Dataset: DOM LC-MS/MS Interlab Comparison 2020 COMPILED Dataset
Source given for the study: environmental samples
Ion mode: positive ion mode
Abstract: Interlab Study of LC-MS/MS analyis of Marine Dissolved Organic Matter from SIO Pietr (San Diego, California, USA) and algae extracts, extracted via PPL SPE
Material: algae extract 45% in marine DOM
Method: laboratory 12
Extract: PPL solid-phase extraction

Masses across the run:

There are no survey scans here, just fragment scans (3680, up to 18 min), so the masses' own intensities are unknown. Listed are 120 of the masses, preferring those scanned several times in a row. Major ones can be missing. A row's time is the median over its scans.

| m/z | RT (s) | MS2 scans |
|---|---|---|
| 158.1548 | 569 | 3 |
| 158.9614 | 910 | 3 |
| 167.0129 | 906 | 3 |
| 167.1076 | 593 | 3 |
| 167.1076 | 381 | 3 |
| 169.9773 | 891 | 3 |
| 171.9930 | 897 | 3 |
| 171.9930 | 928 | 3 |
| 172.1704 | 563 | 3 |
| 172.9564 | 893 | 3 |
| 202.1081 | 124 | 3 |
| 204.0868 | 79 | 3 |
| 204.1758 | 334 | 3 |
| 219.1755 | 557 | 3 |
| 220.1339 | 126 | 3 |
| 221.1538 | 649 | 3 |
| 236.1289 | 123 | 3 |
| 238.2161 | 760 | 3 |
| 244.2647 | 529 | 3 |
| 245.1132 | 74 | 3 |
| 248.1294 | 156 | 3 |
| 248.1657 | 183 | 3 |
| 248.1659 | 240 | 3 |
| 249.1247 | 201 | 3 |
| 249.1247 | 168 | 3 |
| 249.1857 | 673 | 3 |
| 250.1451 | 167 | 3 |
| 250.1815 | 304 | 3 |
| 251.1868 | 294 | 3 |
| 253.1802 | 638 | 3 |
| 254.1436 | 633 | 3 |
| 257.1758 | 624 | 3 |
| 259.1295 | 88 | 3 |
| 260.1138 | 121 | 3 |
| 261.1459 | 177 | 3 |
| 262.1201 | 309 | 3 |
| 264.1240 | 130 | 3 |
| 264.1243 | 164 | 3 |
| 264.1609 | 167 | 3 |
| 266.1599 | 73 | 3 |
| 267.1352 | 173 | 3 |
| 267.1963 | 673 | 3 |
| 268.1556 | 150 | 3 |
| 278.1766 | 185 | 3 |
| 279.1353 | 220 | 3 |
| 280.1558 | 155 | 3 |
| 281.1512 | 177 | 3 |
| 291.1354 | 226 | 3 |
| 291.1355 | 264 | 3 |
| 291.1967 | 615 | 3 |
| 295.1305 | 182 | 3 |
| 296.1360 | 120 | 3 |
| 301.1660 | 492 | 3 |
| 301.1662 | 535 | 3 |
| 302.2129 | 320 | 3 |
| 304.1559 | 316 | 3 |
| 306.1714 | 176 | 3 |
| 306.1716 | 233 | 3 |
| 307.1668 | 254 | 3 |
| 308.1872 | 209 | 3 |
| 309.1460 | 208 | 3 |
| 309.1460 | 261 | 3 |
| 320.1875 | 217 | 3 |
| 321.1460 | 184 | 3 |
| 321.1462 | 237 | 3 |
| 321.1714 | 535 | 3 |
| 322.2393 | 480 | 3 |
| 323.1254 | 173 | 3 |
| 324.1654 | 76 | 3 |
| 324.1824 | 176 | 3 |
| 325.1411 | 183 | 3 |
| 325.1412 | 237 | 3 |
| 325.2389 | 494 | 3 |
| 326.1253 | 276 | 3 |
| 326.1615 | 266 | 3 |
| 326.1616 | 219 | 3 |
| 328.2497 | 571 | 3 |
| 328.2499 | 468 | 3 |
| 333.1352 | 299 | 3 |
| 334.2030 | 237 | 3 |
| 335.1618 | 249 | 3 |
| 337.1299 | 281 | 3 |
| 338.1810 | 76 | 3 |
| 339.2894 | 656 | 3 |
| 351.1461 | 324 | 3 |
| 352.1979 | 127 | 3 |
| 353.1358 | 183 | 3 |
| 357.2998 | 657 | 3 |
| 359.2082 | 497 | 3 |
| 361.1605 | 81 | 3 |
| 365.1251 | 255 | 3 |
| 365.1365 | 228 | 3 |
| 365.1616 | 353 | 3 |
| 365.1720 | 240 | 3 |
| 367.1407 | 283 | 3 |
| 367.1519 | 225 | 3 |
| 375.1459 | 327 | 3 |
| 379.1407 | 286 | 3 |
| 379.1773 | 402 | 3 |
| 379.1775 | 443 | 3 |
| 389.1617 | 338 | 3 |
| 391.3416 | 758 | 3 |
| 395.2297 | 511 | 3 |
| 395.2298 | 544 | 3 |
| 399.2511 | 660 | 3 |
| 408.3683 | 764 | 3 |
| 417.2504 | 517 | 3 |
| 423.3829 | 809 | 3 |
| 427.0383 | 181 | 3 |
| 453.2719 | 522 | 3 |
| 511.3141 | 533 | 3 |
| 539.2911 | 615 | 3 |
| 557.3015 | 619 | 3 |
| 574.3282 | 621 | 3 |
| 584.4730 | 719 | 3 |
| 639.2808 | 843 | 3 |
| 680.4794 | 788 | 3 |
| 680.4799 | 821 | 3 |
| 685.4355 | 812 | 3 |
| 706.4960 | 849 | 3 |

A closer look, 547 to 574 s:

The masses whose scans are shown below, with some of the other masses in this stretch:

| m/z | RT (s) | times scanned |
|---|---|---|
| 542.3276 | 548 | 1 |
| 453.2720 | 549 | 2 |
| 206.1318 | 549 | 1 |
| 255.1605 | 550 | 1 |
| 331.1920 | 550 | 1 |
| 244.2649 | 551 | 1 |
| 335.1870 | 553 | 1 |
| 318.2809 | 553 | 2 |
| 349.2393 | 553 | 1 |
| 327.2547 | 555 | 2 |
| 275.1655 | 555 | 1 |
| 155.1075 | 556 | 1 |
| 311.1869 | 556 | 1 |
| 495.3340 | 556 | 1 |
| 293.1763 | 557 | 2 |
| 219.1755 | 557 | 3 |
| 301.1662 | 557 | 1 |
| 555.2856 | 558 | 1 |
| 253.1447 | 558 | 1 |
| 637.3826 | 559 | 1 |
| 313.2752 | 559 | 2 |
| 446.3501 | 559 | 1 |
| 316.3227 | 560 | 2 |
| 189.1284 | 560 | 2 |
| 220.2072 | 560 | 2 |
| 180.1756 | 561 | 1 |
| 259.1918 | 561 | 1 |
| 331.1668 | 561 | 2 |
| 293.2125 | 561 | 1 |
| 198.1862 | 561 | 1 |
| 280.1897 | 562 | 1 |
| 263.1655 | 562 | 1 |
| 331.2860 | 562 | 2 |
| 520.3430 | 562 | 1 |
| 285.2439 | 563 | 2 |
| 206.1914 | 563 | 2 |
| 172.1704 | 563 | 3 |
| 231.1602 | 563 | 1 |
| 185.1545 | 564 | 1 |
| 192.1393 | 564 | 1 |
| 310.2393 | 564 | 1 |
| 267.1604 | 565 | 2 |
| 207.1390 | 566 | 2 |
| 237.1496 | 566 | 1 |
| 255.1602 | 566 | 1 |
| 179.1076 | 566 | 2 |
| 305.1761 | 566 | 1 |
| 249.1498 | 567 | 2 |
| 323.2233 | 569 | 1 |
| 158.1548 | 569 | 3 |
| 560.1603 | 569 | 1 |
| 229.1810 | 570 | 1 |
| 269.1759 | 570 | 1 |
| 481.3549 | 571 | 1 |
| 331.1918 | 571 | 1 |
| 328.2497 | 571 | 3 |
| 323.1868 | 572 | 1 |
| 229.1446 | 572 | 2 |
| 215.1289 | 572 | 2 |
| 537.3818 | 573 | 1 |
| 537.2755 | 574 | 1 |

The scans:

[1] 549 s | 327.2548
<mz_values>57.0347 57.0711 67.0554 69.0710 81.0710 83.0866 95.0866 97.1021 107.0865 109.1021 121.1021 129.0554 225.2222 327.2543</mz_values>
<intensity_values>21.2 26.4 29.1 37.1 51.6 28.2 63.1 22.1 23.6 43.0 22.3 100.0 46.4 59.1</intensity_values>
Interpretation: A weak lead: MG 16:2, C19H34O4, [M+H]+.
Fragment ions: 327.2543 precursor | 225.2222 C15H29O+ | 129.0554 C6H9O3+ | 109.1021 C8H13+ | 107.0865 C8H11+ | 97.1021 C7H13+ | 95.0866 C7H11+ | 83.0866 C6H11+ | 81.0710 C6H9+ | 69.0710 C5H9+ | 67.0554 C5H7+ | 57.0711 C4H9+ | 57.0347 C3H5O+

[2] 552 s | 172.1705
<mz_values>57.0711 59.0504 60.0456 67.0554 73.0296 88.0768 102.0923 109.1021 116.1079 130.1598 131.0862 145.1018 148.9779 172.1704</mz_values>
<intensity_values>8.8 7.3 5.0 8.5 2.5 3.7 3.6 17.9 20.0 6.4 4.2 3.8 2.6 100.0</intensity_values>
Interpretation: Likely formula C10H21NO ([M+H]+, ion C10H22NO+).
Ranked candidates for C10H21NO [M+H]+: N,N-Dibutylacetamide, CCCCN(CCCC)C(C)=O 0.10 | none of these 0.90
Fragment ions: 172.1704 precursor | 130.1598 C8H20N+ | 116.1079 C6H14NO+ | 109.1021 C8H13+ | 102.0923 C5H12NO+ | 88.0768 C4H10NO+ | 67.0554 C5H7+ | 60.0456 C2H6NO+ | 59.0504 C3H7O+ | 57.0711 C4H9+

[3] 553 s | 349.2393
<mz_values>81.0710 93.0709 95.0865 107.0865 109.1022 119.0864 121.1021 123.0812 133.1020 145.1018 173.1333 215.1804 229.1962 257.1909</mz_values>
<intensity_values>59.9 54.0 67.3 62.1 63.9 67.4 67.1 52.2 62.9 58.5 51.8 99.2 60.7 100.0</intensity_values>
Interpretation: The ion is C21H33O4+.
Fragment ions: 257.1909 C18H25O+ | 229.1962 C17H25+ | 215.1804 C16H23+ | 173.1333 C13H17+ | 145.1018 C11H13+ | 119.0864 C9H11+ | 109.1022 C8H13+ | 107.0865 C8H11+ | 95.0865 C7H11+ | 93.0709 C7H9+ | 81.0710 C6H9+

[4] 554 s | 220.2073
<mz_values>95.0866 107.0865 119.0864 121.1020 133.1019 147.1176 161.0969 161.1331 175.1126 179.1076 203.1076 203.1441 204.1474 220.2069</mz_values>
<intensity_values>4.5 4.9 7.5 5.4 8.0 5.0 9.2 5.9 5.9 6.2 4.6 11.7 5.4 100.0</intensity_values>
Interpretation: The ion is C15H26N+.

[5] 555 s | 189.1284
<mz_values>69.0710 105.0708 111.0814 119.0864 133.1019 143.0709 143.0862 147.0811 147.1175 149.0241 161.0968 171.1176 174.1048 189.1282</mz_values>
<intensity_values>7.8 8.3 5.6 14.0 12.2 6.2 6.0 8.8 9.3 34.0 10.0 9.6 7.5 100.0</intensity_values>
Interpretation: The ion is C13H17O+.
Fragment ions: 189.1282 precursor | 174.1048 C12H14O+• | 171.1176 C13H15+ | 161.0968 C11H13O+ | 147.1175 C11H15+ | 147.0811 C10H11O+ | 143.0862 C11H11+ | 119.0864 C9H11+ | 111.0814 C7H11O+ | 105.0708 C8H9+ | 69.0710 C5H9+

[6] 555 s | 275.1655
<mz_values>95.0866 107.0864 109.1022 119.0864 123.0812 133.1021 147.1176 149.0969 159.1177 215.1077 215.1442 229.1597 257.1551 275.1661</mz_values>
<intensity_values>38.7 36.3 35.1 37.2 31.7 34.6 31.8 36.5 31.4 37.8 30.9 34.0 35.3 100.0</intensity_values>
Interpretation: The ion is C17H23O3+.
Fragment ions: 275.1661 precursor | 257.1551 C17H21O2+ | 229.1597 C16H21O+ | 215.1442 C15H19O+ | 215.1077 C14H15O2+ | 159.1177 C12H15+ | 149.0969 C10H13O+ | 147.1176 C11H15+ | 119.0864 C9H11+ | 109.1022 C8H13+ | 107.0864 C8H11+ | 95.0866 C7H11+

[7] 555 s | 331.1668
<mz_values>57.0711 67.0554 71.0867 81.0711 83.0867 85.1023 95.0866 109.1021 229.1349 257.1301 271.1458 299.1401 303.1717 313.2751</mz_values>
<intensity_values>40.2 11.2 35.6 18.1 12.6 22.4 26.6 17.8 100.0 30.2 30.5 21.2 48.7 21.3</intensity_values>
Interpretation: [M+H]+ of C18H22N2O4; a weak lead is CCC1=C(C)C(=O)NC1=Cc1[nH]c(C=O)c(CCC(=O)OC)c1C or something close to it.
Ranked candidates for C18H22N2O4 [M+H]+: CCC1=C(C)C(=O)NC1=Cc1[nH]c(C=O)c(CCC(=O)OC)c1C 0.11 | CCC1=C(C)C(=Cc2[nH]c(C=O)c(CCC(=O)OC)c2C)NC1=O 0.06 | none of these 0.83
Fragment ions: 303.1717 C17H23N2O3+ | 299.1401 C17H19N2O3+ | 271.1458 C16H19N2O2+ | 257.1301 C15H17N2O2+ | 229.1349 C14H17N2O+ | 109.1021 C8H13+ | 95.0866 C7H11+ | 85.1023 C6H13+ | 83.0867 C6H11+ | 81.0711 C6H9+ | 71.0867 C5H11+ | 67.0554 C5H7+ | 57.0711 C4H9+

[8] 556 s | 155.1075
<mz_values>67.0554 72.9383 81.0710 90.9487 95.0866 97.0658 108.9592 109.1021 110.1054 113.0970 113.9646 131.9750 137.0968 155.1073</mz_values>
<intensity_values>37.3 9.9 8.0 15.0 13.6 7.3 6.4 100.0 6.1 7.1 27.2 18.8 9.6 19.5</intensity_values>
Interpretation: The ion is C9H15O2+.
Fragment ions: 155.1073 precursor | 137.0968 C9H13O+ | 113.0970 C7H13O+ | 109.1021 C8H13+ | 97.0658 C6H9O+ | 95.0866 C7H11+ | 81.0710 C6H9+ | 67.0554 C5H7+

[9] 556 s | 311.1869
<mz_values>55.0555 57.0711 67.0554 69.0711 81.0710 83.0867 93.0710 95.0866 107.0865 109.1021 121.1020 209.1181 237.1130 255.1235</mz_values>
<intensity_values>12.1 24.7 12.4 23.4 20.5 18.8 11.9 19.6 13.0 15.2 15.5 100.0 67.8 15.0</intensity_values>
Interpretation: The ion is C17H27O5+.
Fragment ions: 255.1235 C13H19O5+ | 237.1130 C13H17O4+ | 209.1181 C12H17O3+ | 109.1021 C8H13+ | 107.0865 C8H11+ | 95.0866 C7H11+ | 93.0710 C7H9+ | 83.0867 C6H11+ | 81.0710 C6H9+ | 69.0711 C5H9+ | 67.0554 C5H7+ | 57.0711 C4H9+ | 55.0555 C4H7+

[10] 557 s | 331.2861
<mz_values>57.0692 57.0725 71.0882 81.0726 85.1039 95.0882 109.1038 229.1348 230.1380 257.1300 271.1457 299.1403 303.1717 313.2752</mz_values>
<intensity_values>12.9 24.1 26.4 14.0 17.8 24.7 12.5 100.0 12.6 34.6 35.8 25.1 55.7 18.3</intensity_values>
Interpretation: Likely formula C19H38O4 ([M+H]+, ion C19H39O4+). Much of the strong signal is not assigned to this ion.

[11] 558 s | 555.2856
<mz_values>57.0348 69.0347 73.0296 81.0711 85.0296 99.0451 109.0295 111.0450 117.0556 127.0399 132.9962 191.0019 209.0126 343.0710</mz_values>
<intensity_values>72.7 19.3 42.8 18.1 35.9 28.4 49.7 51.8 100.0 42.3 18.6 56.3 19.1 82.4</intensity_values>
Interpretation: Likely formula C25H46O11S ([M+H]+, ion C25H47O11S+). A better scan would help confirm this.
Fragment ions: 343.0710 C11H19O10S+ | 209.0126 C6H9O6S+ | 191.0019 C6H7O5S+ | 132.9962 C4H5O3S+ | 127.0399 C6H7O3+ | 117.0556 C5H9O3+ | 111.0450 C6H7O2+ | 109.0295 C6H5O2+ | 99.0451 C5H7O2+ | 85.0296 C4H5O2+ | 81.0711 C6H9+ | 73.0296 C3H5O2+ | 69.0347 C4H5O+ | 57.0348 C3H5O+

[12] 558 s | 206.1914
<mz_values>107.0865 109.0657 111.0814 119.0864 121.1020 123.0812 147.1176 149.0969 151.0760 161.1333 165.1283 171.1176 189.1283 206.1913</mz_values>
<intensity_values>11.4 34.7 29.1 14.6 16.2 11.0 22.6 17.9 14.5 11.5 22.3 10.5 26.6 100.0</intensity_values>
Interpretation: Ion formula probably C14H24N+.

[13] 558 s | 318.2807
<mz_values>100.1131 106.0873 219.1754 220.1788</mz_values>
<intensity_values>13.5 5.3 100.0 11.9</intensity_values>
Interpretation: The ion is C21H36NO+.
Fragment ions: 219.1754 C15H23O+ | 100.1131 C6H14N+

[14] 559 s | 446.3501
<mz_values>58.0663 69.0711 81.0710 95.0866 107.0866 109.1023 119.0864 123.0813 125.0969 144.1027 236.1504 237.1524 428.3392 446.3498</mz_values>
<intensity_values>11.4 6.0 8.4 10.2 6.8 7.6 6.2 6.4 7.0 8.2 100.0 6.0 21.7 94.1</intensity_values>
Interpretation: Level 3: LDGTS 14:0 | C24H47NO6 | [M+H]+. Branching and the place of the chain on the backbone are not determined.
Fragment ions: 446.3498 precursor | 428.3392 C24H46NO5+ | 236.1504 C10H22NO5+ | 144.1027 C7H14NO2+ | 125.0969 C8H13O+ | 119.0864 C9H11+ | 109.1023 C8H13+ | 107.0866 C8H11+ | 95.0866 C7H11+ | 81.0710 C6H9+ | 69.0711 C5H9+ | 58.0663 C3H8N+

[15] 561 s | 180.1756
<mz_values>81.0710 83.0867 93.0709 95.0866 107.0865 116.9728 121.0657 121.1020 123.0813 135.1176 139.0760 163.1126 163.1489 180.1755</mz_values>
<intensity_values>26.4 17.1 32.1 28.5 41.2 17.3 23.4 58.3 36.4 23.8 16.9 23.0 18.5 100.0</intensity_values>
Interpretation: The ion is C12H22N+.
Fragment ions: 180.1755 precursor | 163.1489 C12H19+ | 135.1176 C10H15+ | 107.0865 C8H11+ | 95.0866 C7H11+ | 93.0709 C7H9+ | 83.0867 C6H11+ | 81.0710 C6H9+

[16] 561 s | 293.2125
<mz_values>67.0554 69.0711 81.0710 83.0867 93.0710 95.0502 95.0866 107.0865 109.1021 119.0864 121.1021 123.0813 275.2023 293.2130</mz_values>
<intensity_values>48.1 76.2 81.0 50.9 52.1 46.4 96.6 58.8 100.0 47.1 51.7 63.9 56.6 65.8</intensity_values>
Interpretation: The ion is C18H29O3+.
Fragment ions: 293.2130 precursor | 275.2023 C18H27O2+ | 119.0864 C9H11+ | 109.1021 C8H13+ | 107.0865 C8H11+ | 95.0866 C7H11+ | 95.0502 C6H7O+ | 93.0710 C7H9+ | 83.0867 C6H11+ | 81.0710 C6H9+ | 69.0711 C5H9+ | 67.0554 C5H7+

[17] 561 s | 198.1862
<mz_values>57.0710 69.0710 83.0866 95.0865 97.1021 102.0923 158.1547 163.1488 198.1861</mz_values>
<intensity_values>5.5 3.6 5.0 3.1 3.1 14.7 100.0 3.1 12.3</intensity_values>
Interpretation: The ion is C12H24NO+.
Fragment ions: 198.1861 precursor | 158.1547 C9H20NO+ | 83.0866 C6H11+ | 57.0710 C4H9+

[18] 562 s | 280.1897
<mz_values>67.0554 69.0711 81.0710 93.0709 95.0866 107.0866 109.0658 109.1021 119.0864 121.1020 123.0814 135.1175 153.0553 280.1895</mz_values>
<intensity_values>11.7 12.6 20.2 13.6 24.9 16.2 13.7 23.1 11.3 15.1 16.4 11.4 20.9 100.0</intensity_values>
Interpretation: The ion is C14H27NNaO3+. This ion alone may not settle the call.
Fragment ions: 280.1895 precursor | 135.1175 C10H15+ | 119.0864 C9H11+ | 109.1021 C8H13+ | 109.0658 C7H9O+ | 107.0866 C8H11+ | 95.0866 C7H11+ | 93.0709 C7H9+ | 81.0710 C6H9+ | 69.0711 C5H9+ | 67.0554 C5H7+

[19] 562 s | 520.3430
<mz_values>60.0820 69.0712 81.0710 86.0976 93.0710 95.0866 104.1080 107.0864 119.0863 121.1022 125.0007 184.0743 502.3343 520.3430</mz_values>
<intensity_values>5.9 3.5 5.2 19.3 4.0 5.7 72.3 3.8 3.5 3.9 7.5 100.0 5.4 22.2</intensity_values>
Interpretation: Level 3: LPC 18:2 | C26H50NO7P | [M+H]+.
Fragment ions: 520.3430 precursor | 502.3343 C26H49NO6P+ | 184.0743 C5H15NO4P+ | 125.0007 C2H6O4P+ | 104.1080 C5H14NO+ | 95.0866 C7H11+ | 93.0710 C7H9+ | 86.0976 C5H12N+ | 81.0710 C6H9+ | 60.0820 C3H10N+

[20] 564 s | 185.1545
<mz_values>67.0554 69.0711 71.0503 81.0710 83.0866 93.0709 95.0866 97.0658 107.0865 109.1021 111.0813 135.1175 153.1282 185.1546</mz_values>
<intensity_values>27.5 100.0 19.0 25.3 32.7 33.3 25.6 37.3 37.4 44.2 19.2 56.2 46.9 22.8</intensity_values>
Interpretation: Likely formula C11H20O2 ([M+H]+, ion C11H21O2+).
Fragment ions: 185.1546 precursor | 153.1282 C10H17O+ | 135.1175 C10H15+ | 111.0813 C7H11O+ | 109.1021 C8H13+ | 107.0865 C8H11+ | 97.0658 C6H9O+ | 95.0866 C7H11+ | 93.0709 C7H9+ | 83.0866 C6H11+ | 81.0710 C6H9+ | 71.0503 C4H7O+ | 69.0711 C5H9+ | 67.0554 C5H7+

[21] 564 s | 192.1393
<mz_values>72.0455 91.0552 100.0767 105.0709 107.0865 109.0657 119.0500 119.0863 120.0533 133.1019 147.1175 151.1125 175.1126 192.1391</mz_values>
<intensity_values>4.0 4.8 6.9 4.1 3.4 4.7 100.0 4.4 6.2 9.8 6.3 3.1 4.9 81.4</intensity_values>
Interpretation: Level 3: C12H17NO | [M+H]+ | DEET or isomer | CCN(CC)C(=O)c1cccc(C)c1.
Fragment ions: 192.1391 precursor | 119.0500 C8H7O+ | 109.0657 C7H9O+ | 100.0767 C5H10NO+ | 91.0552 C7H7+ | 72.0455 C3H6NO+

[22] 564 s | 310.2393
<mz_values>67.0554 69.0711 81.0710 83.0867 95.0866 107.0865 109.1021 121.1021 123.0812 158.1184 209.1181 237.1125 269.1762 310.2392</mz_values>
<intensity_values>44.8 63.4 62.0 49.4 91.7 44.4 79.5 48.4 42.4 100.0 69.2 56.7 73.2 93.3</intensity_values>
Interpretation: The ion is C18H32NO3+.
Fragment ions: 310.2392 precursor | 209.1181 C12H17O3+ | 158.1184 C8H16NO2+ | 109.1021 C8H13+ | 107.0865 C8H11+ | 95.0866 C7H11+ | 83.0867 C6H11+ | 81.0710 C6H9+ | 69.0711 C5H9+ | 67.0554 C5H7+

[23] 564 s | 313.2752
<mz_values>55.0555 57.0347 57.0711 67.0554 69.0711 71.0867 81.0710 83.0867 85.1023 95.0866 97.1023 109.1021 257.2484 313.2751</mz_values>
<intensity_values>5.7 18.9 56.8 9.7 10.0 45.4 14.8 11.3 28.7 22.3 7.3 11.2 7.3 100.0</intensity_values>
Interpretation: The ion is C19H37O3+.
Fragment ions: 313.2751 precursor | 257.2484 C16H33O2+ | 109.1021 C8H13+ | 97.1023 C7H13+ | 95.0866 C7H11+ | 85.1023 C6H13+ | 83.0867 C6H11+ | 81.0710 C6H9+ | 71.0867 C5H11+ | 69.0711 C5H9+ | 67.0554 C5H7+ | 57.0711 C4H9+ | 57.0347 C3H5O+ | 55.0555 C4H7+

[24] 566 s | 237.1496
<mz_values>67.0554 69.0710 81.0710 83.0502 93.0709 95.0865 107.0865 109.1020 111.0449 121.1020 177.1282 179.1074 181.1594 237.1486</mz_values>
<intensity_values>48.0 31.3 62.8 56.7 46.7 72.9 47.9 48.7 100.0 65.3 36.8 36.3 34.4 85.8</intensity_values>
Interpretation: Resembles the [M+H-2H2O]+ spectrum of Dihydroartemisinin (CC1CCC2C(C)C(O)OC3OC4(C)CCC1C32OO4, m/z 249.1485); the precursor differs by -C. That gives C14H21O3+. The scaffold is a hypothesis.
Fragment ions: 237.1486 precursor | 179.1074 C11H15O2+ | 177.1282 C12H17O+ | 109.1020 C8H13+ | 107.0865 C8H11+ | 95.0865 C7H11+ | 93.0709 C7H9+ | 83.0502 C5H7O+ | 81.0710 C6H9+ | 69.0710 C5H9+ | 67.0554 C5H7+

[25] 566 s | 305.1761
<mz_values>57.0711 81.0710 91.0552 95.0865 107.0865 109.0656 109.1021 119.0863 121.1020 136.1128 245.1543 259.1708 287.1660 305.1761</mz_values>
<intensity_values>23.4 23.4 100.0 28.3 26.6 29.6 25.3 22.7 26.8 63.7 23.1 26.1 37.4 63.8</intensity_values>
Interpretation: The ion is C18H25O4+.
Fragment ions: 305.1761 precursor | 287.1660 C18H23O3+ | 259.1708 C17H23O2+ | 245.1543 C16H21O2+ | 119.0863 C9H11+ | 109.1021 C8H13+ | 109.0656 C7H9O+ | 107.0865 C8H11+ | 95.0865 C7H11+ | 91.0552 C7H7+ | 81.0710 C6H9+ | 57.0711 C4H9+

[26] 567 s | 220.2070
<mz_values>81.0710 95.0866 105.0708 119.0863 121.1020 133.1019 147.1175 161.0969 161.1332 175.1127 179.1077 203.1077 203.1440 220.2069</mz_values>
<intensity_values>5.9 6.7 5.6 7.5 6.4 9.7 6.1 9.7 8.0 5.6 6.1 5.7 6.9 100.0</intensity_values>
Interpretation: The ion is C15H26N+.
Fragment ions: 220.2069 precursor | 161.1332 C12H17+ | 147.1175 C11H15+ | 119.0863 C9H11+ | 105.0708 C8H9+ | 95.0866 C7H11+ | 81.0710 C6H9+

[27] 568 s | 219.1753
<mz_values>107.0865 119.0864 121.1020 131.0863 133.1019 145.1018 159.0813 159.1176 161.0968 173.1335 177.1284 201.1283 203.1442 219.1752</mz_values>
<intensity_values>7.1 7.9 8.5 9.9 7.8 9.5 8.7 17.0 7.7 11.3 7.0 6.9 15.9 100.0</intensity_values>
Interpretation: The ion is C15H23O+.
Fragment ions: 219.1752 precursor | 203.1442 C14H19O+ | 177.1284 C12H17O+ | 173.1335 C13H17+ | 161.0968 C11H13O+ | 159.1176 C12H15+ | 145.1018 C11H13+ | 131.0863 C10H11+ | 119.0864 C9H11+ | 107.0865 C8H11+

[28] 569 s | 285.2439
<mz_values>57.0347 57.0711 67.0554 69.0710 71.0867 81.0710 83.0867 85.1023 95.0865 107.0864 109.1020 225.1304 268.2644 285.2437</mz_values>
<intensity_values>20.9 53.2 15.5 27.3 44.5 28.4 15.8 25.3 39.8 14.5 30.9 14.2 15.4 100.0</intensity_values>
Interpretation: The ion is C17H33O3+.
Fragment ions: 285.2437 precursor | 109.1020 C8H13+ | 107.0864 C8H11+ | 95.0865 C7H11+ | 85.1023 C6H13+ | 83.0867 C6H11+ | 81.0710 C6H9+ | 71.0867 C5H11+ | 69.0710 C5H9+ | 67.0554 C5H7+ | 57.0711 C4H9+ | 57.0347 C3H5O+

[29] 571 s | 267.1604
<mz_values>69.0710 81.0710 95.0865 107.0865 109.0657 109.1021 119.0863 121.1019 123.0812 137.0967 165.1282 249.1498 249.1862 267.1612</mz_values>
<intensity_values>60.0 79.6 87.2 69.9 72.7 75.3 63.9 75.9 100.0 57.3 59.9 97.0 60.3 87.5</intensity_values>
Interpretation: The ion is C15H23O4+.
Ranked candidates: Dihydroartemisinin, CC1CCC2C(C)C(O)OC3OC4(C)CCC1C32OO4 as [M+H-H2O]+ 0.12 | CC1=COC2OC3(C)CCC4C(C)CCC1C24OO3 as [M+H]+ 0.03 | none of these 0.85
Fragment ions: 267.1612 precursor | 249.1498 C15H21O3+ | 165.1282 C11H17O+ | 137.0967 C9H13O+ | 119.0863 C9H11+ | 109.1021 C8H13+ | 109.0657 C7H9O+ | 107.0865 C8H11+ | 95.0865 C7H11+ | 81.0710 C6H9+ | 69.0710 C5H9+

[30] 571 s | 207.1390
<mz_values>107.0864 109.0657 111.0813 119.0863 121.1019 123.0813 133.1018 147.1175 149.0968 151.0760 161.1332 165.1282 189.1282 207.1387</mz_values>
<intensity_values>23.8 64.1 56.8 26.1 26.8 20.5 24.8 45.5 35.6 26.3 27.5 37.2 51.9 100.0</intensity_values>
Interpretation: The ion is C13H19O2+.
Fragment ions: 207.1387 precursor | 189.1282 C13H17O+ | 165.1282 C11H17O+ | 161.1332 C12H17+ | 151.0760 C9H11O2+ | 149.0968 C10H13O+ | 147.1175 C11H15+ | 119.0863 C9H11+ | 111.0813 C7H11O+ | 109.0657 C7H9O+ | 107.0864 C8H11+

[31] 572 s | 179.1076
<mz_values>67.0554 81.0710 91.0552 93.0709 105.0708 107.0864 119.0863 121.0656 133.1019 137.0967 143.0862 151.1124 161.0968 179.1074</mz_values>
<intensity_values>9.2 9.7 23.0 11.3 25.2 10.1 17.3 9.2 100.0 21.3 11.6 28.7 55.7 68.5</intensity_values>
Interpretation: The ion is C11H15O2+.
Fragment ions: 179.1074 precursor | 161.0968 C11H13O+ | 151.1124 C10H15O+ | 143.0862 C11H11+ | 137.0967 C9H13O+ | 121.0656 C8H9O+ | 119.0863 C9H11+ | 107.0864 C8H11+ | 105.0708 C8H9+ | 93.0709 C7H9+ | 91.0552 C7H7+ | 81.0710 C6H9+ | 67.0554 C5H7+

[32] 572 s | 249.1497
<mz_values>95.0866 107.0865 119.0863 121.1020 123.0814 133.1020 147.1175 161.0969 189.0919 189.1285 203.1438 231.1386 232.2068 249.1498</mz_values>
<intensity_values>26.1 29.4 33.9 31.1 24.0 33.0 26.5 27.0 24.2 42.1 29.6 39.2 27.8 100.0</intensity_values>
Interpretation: The ion is C15H21O3+.
Fragment ions: 249.1498 precursor | 231.1386 C15H19O2+ | 203.1438 C14H19O+ | 189.1285 C13H17O+ | 189.0919 C12H13O2+ | 161.0969 C11H13O+ | 147.1175 C11H15+ | 119.0863 C9H11+ | 107.0865 C8H11+ | 95.0866 C7H11+

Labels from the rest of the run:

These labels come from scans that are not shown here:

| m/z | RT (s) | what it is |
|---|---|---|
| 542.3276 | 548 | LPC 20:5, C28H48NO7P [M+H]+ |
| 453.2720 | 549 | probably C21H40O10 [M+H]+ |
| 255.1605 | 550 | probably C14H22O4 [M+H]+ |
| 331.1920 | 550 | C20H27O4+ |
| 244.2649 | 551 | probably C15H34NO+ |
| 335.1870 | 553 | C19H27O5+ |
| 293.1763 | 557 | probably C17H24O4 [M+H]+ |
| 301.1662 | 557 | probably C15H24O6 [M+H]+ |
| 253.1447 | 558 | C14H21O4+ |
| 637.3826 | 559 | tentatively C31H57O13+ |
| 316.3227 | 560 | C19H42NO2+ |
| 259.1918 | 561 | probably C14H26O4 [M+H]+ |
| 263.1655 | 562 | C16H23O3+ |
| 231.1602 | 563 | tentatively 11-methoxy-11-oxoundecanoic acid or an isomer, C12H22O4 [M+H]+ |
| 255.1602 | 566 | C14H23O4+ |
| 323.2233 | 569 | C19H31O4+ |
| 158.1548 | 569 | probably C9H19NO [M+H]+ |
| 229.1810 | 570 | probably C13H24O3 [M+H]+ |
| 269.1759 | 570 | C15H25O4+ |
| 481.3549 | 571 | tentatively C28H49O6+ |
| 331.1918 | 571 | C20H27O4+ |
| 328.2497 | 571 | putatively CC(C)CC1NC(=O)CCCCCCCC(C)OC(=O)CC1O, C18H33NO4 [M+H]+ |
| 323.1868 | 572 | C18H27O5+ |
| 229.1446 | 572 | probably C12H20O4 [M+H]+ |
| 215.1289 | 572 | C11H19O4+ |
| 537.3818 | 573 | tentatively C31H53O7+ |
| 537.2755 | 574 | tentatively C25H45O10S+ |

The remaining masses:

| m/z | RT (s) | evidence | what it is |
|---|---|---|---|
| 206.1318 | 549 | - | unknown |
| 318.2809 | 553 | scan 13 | C21H36NO+ |
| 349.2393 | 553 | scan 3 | C21H33O4+ |
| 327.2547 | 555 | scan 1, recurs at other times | tentatively MG 16:2, C19H34O4 [M+H]+ (perhaps background, or a peak's tail) |
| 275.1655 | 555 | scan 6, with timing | probably [M+H-H2O]+ of the molecule that gives 293.1763 (C17H24O4) |
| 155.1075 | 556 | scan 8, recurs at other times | C9H15O2+ (perhaps background, or a peak's tail) |
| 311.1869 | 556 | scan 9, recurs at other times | C17H27O5+ (perhaps background, or a peak's tail) |
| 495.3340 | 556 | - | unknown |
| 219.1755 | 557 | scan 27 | C15H23O+ |
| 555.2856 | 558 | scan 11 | probably C25H46O11S [M+H]+ |
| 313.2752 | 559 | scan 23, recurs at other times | C19H37O3+ (perhaps background, or a peak's tail) |
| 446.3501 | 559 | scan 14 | LDGTS 14:0, C24H47NO6 [M+H]+ |
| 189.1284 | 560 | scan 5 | C13H17O+ |
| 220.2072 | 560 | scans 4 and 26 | probably C15H26N+ |
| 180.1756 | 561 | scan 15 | C12H22N+ |
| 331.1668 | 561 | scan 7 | tentatively CCC1=C(C)C(=O)NC1=Cc1[nH]c(C=O)c(CCC(=O)OC)c1C or an isomer, C18H22N2O4 [M+H]+ |
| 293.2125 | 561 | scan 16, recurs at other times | C18H29O3+ (perhaps background, or a peak's tail) |
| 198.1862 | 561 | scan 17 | C12H24NO+ |
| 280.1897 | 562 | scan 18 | probably C14H27NNaO3+ |
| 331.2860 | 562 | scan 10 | probably C19H38O4 [M+H]+ (the spectrum may be mixed) |
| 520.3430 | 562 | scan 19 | LPC 18:2, C26H50NO7P [M+H]+ |
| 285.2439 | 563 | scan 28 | C17H33O3+ |
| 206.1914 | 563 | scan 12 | tentatively C14H24N+ |
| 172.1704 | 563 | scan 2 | probably C10H21NO [M+H]+ |
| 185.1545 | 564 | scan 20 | probably C11H20O2 [M+H]+ |
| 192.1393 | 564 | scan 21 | tentatively DEET or an isomer, C12H17NO [M+H]+ |
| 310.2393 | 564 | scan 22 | C18H32NO3+ |
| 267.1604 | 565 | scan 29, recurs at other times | C15H23O4+ (perhaps background, or a peak's tail) |
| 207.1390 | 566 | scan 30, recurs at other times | C13H19O2+ (perhaps background, or a peak's tail) |
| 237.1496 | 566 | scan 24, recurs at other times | C14H21O3+ (perhaps background, or a peak's tail) |
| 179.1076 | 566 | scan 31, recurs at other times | C11H15O2+ (perhaps background, or a peak's tail) |
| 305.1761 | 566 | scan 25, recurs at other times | C18H25O4+ (perhaps background, or a peak's tail) |
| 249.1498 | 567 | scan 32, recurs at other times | C15H21O3+ (perhaps background, or a peak's tail) |
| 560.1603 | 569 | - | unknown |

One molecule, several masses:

- At 557 s, 2 masses probably come from one molecule, C17H24O4: 293.1763 [M+H]+ and 275.1655 [M+H-H2O]+.